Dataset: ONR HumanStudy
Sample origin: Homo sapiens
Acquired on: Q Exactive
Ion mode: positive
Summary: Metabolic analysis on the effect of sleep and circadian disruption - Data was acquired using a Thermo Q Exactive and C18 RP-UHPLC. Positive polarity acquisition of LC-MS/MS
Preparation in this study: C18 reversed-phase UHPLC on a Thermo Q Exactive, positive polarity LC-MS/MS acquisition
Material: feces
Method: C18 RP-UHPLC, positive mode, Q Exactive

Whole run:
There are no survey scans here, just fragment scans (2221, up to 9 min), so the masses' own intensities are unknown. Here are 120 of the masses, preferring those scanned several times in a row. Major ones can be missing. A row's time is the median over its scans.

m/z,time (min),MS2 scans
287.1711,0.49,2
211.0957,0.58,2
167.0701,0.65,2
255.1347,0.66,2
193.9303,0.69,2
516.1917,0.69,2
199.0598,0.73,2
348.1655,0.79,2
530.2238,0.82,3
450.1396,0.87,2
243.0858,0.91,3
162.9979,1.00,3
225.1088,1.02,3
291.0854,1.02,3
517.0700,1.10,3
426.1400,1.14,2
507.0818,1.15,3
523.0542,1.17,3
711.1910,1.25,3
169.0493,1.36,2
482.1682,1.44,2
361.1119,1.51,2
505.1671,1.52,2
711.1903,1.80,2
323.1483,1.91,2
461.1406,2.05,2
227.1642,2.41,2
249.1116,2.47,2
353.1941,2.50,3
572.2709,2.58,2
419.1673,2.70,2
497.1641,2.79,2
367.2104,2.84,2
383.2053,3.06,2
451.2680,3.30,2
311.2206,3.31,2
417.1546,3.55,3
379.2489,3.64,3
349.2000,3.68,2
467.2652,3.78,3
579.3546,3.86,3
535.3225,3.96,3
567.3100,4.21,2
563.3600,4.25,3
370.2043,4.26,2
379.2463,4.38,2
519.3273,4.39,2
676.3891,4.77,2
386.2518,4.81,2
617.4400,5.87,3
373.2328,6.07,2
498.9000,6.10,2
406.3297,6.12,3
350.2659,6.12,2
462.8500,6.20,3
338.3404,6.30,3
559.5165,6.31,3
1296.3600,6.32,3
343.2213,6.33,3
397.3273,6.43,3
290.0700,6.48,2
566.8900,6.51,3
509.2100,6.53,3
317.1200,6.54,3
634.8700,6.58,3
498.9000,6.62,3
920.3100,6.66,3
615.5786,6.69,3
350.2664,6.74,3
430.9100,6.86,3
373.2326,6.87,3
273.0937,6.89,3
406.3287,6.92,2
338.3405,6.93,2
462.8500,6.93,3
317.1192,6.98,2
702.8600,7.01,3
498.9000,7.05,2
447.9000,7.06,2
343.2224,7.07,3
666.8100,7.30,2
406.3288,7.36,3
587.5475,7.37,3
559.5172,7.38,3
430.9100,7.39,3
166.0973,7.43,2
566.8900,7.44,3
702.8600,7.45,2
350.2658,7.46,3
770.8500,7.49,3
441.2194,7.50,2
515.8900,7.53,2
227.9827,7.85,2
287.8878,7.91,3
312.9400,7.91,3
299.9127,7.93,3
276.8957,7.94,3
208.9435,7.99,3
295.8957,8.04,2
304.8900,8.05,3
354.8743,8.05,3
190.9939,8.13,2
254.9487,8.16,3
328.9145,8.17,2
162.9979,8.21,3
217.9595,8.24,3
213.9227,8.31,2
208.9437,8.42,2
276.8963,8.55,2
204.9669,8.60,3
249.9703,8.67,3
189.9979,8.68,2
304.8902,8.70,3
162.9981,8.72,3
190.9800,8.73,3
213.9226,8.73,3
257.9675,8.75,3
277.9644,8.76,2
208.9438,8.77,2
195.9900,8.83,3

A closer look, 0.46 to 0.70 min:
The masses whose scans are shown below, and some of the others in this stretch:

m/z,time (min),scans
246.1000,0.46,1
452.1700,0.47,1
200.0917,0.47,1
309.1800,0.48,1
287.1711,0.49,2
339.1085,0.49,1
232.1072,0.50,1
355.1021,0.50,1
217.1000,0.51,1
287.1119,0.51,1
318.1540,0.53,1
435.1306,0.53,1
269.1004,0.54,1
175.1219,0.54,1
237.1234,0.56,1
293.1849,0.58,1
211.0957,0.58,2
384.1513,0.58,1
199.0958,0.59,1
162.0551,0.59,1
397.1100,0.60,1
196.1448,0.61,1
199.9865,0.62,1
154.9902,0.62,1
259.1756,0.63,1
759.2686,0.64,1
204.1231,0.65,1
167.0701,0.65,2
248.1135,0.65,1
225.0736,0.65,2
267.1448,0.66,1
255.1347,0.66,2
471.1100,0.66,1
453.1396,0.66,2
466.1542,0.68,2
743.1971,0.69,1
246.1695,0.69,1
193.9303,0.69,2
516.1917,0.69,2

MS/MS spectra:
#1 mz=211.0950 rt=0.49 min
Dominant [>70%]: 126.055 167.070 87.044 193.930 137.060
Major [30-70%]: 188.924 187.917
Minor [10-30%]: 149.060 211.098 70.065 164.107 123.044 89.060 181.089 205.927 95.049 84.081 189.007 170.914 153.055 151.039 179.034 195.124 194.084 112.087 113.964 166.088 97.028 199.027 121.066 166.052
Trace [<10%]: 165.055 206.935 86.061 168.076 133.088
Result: Low-mass fragments fit 89.060 C4H9O2+, 87.044 C4H7O2+, 86.061 C4H8NO+, 70.065 C4H8N+. Formula: undetermined. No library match.

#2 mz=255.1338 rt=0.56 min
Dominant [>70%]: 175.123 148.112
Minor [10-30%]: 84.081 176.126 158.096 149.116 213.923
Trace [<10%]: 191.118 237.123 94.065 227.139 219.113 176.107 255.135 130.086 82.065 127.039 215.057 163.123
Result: [M+H]+ of C12H18N2O4; best candidate, uncertain: pyrraline, NC(CCCCn1c(C=O)ccc1CO)C(=O)O. (p = 0.68). Class: Carboxylic acids and derivatives.
Peak formulas, by exact mass: 82.065: C5H8N+ | 84.081: C5H10N+ | 94.065: C6H8N+ | 130.086: C6H12NO2+ | 148.112: C10H14N+ | 158.096: C11H12N+ | 175.123: C11H15N2+ | 176.107: C11H14NO+ | 191.118: C11H15N2O+ | 219.113: C12H15N2O2+ | 227.139: C11H19N2O3+ | 237.123: C12H17N2O3+ | 255.135: C12H19N2O4+ (precursor)
Possible structures for C12H18N2O4 [M+H]+ (probability): pyrraline, NC(CCCCn1c(C=O)ccc1CO)C(=O)O 0.68 | NC(CCCCc1cc(CO)[nH]c1C=O)C(=O)O 0.04 | something else 0.28

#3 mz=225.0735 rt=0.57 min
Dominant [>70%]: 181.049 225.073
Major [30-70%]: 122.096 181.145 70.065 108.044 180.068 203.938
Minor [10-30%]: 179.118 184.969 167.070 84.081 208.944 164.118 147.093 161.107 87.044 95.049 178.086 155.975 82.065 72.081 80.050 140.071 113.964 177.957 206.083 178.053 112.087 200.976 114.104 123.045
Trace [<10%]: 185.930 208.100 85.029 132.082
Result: Low-mass fragments fit 87.044 C4H7O2+, 85.029 C4H5O2+, 82.065 C5H8N+, 80.050 C5H6N+, 72.081 C4H10N+, 70.065 C4H8N+. Formula: undetermined. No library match.

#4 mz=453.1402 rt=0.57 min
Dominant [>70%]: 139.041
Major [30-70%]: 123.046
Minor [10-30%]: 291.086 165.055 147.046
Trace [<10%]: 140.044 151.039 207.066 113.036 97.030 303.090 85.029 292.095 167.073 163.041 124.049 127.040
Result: Tentative composition C21H25O11+. This ion alone may not settle the call. Some main peaks are unassigned, so the spectrum may be mixed.

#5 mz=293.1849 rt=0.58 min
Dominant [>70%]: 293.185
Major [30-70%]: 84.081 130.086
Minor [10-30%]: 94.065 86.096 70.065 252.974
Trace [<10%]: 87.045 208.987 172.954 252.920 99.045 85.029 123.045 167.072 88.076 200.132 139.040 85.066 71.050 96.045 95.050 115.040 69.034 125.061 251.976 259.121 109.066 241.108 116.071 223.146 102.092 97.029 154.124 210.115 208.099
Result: Ion formula C16H25N2O3+; adduct and structure open. (p = 0.99). Class: Carboxylic acids and derivatives.
Peak formulas, by exact mass: 69.034: C4H5O+ | 70.065: C4H8N+ | 71.050: C4H7O+ | 84.081: C5H10N+ | 85.029: C4H5O2+ | 85.066: C5H9O+ | 86.096: C5H12N+ | 87.045: C4H7O2+ | 88.076: C4H10NO+ | 94.065: C6H8N+ | 95.050: C6H7O+ | 96.045: C5H6NO+ | 97.029: C5H5O2+ | 99.045: C5H7O2+ | 102.092: C5H12NO+ | 109.066: C7H9O+ | 115.040: C5H7O3+ | 116.071: C5H10NO2+ | 123.045: C7H7O2+ | 125.061: C7H9O2+ | 130.086: C6H12NO2+ | 293.185: C16H25N2O3+ (precursor)

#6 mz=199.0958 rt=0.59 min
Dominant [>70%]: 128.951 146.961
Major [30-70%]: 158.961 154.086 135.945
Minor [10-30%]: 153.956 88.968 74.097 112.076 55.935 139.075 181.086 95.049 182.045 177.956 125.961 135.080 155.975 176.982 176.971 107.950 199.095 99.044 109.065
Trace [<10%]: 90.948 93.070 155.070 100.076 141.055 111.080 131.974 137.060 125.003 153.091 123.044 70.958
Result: Ion formula C10H15O4+; adduct and structure open. A better scan would help confirm this. Some main peaks are unassigned, so the spectrum may be mixed.

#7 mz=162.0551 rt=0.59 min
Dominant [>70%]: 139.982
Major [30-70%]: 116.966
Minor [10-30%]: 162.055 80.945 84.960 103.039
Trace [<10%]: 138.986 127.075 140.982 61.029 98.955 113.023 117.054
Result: Likely magnesium adduct ion: MgC3H12N3OS+. (p = 0.56)

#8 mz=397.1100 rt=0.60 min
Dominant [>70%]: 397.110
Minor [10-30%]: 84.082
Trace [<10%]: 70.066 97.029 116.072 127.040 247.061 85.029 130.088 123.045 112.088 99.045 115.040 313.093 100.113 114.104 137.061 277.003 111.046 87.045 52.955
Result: Low-mass fragments fit 130.088 C6H12NO2+, 116.072 C5H10NO2+, 100.113 C6H14N+, 97.029 C5H5O2+, 87.045 C4H7O2+, 85.029 C4H5O2+, 84.082 C5H10N+, 70.066 C4H8N+. Formula: undetermined. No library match.

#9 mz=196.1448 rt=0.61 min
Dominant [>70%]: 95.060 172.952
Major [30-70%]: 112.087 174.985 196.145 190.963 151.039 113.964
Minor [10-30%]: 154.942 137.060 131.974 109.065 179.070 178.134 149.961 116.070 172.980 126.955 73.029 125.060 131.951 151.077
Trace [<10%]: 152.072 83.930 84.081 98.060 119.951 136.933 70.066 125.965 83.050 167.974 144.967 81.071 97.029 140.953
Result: Tentative composition C10H18N3O+. The call may need more than this one scan. Some main peaks are unassigned, so the spectrum may be mixed.

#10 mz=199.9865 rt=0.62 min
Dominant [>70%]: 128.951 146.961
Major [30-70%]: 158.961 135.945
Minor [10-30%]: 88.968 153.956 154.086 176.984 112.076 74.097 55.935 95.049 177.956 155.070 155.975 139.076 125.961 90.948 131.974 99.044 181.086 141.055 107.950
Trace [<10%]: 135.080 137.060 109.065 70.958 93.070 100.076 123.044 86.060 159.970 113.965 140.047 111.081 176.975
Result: Reads as inorganic or metal-containing ion. (p = 0.80)

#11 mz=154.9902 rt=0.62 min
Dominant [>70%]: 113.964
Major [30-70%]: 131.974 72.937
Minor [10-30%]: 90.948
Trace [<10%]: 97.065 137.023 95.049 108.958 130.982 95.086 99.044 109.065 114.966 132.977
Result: Reads as inorganic or metal-containing ion. (p = 0.80)

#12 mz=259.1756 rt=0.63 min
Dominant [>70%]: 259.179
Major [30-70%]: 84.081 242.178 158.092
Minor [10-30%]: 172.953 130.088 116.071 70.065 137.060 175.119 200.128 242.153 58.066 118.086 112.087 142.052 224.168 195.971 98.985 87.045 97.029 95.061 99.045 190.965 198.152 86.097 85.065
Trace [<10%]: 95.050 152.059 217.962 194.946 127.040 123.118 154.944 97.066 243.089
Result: Low-mass fragments fit 123.118 C9H15+, 118.086 C5H12NO2+, 116.071 C5H10NO2+, 95.061 C5H7N2+, 87.045 C4H7O2+, 86.097 C5H12N+, 84.081 C5H10N+, 70.065 C4H8N+, 58.066 C3H8N+. Formula: undetermined. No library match.

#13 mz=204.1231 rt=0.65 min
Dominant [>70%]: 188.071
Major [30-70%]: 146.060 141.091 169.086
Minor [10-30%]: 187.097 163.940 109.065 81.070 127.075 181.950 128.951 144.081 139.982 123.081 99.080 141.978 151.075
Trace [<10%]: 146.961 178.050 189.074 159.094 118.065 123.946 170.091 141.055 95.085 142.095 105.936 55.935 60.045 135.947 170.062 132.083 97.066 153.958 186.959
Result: Ion C9H18NO4+, likely [M+NH4]+ of C9H14O4; structure open. Some main peaks are unassigned, so the spectrum may be mixed.

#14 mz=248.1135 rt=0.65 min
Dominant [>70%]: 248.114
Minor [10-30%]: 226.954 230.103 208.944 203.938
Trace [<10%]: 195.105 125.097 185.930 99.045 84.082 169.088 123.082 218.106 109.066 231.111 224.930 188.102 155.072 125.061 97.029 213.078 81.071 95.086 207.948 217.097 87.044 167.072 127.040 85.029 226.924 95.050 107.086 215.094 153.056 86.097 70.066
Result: Tentative composition C10H18NO6+. This ion alone may not settle the call.

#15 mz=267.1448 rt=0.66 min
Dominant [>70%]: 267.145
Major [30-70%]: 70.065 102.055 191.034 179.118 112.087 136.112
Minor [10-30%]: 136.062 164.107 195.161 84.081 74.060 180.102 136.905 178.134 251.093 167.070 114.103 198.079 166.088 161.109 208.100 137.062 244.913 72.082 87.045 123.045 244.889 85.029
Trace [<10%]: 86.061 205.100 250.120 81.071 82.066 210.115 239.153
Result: Ranked ion formulas (unconfirmed): C12H19N4O3+ 0.79. Top candidate: [M+H]+ of C12H18N4O3. If C12H19N4O3+: fragments: 250.120 C12H16N3O3+, 195.161 C10H19N4+, 180.102 C10H14NO2+, 179.118 C10H15N2O+, 178.134 C10H16N3+, 167.070 C9H11O3+, 164.107 C10H14NO+, 136.112 C9H14N+, 123.045 C7H7O2+, 114.103 C5H12N3+, 112.087 C5H10N3+, 102.055 C4H8NO2+, 87.045 C4H7O2+, 86.061 C4H8NO+, 85.029 C4H5O2+, 84.081 C5H10N+, 82.066 C5H8N+, 81.071 C6H9+, 74.060 C3H8NO+, 72.082 C4H10N+, 70.065 C4H8N+. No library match.

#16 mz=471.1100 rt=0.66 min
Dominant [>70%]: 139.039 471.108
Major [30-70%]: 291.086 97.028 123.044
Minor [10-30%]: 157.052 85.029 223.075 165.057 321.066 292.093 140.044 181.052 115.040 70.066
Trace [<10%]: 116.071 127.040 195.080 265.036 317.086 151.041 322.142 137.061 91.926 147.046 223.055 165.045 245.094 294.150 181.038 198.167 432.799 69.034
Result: Low-mass fragments fit 116.071 C5H10NO2+, 85.029 C4H5O2+, 70.066 C4H8N+. Formula: undetermined. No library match.

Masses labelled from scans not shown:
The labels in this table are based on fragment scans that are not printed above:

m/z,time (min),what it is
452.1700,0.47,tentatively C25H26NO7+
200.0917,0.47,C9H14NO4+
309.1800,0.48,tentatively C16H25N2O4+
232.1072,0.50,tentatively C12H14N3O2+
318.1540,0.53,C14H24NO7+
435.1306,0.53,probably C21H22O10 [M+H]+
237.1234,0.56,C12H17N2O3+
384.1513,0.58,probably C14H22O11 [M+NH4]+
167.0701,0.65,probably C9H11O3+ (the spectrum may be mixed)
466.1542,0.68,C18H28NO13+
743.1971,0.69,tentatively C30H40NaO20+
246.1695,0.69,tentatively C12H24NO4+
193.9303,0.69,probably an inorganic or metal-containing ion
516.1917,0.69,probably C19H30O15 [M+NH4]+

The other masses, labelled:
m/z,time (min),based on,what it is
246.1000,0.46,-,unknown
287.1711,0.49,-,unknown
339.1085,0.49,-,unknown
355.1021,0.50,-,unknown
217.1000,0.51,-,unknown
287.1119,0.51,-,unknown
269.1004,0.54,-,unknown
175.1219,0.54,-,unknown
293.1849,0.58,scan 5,C16H25N2O3+
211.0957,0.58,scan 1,unknown
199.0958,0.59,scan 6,probably C10H15O4+ (the spectrum may be mixed)
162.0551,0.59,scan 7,probably a magnesium adduct ion
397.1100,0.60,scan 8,unknown
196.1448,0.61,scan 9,tentatively C10H18N3O+ (the spectrum may be mixed)
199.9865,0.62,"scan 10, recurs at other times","probably an inorganic or metal-containing ion (perhaps background, or a peak's tail)"
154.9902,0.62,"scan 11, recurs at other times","probably an inorganic or metal-containing ion (perhaps background, or a peak's tail)"
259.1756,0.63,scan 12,unknown
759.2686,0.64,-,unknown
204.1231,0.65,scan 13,probably C9H14O4 [M+NH4]+ (the spectrum may be mixed)
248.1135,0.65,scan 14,tentatively C10H18NO6+
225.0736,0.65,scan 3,unknown
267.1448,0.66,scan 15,unknown
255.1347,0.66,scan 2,"tentatively pyrraline, C12H18N2O4 [M+H]+"
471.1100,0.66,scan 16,unknown
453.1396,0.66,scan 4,tentatively C21H25O11+ (the spectrum may be mixed)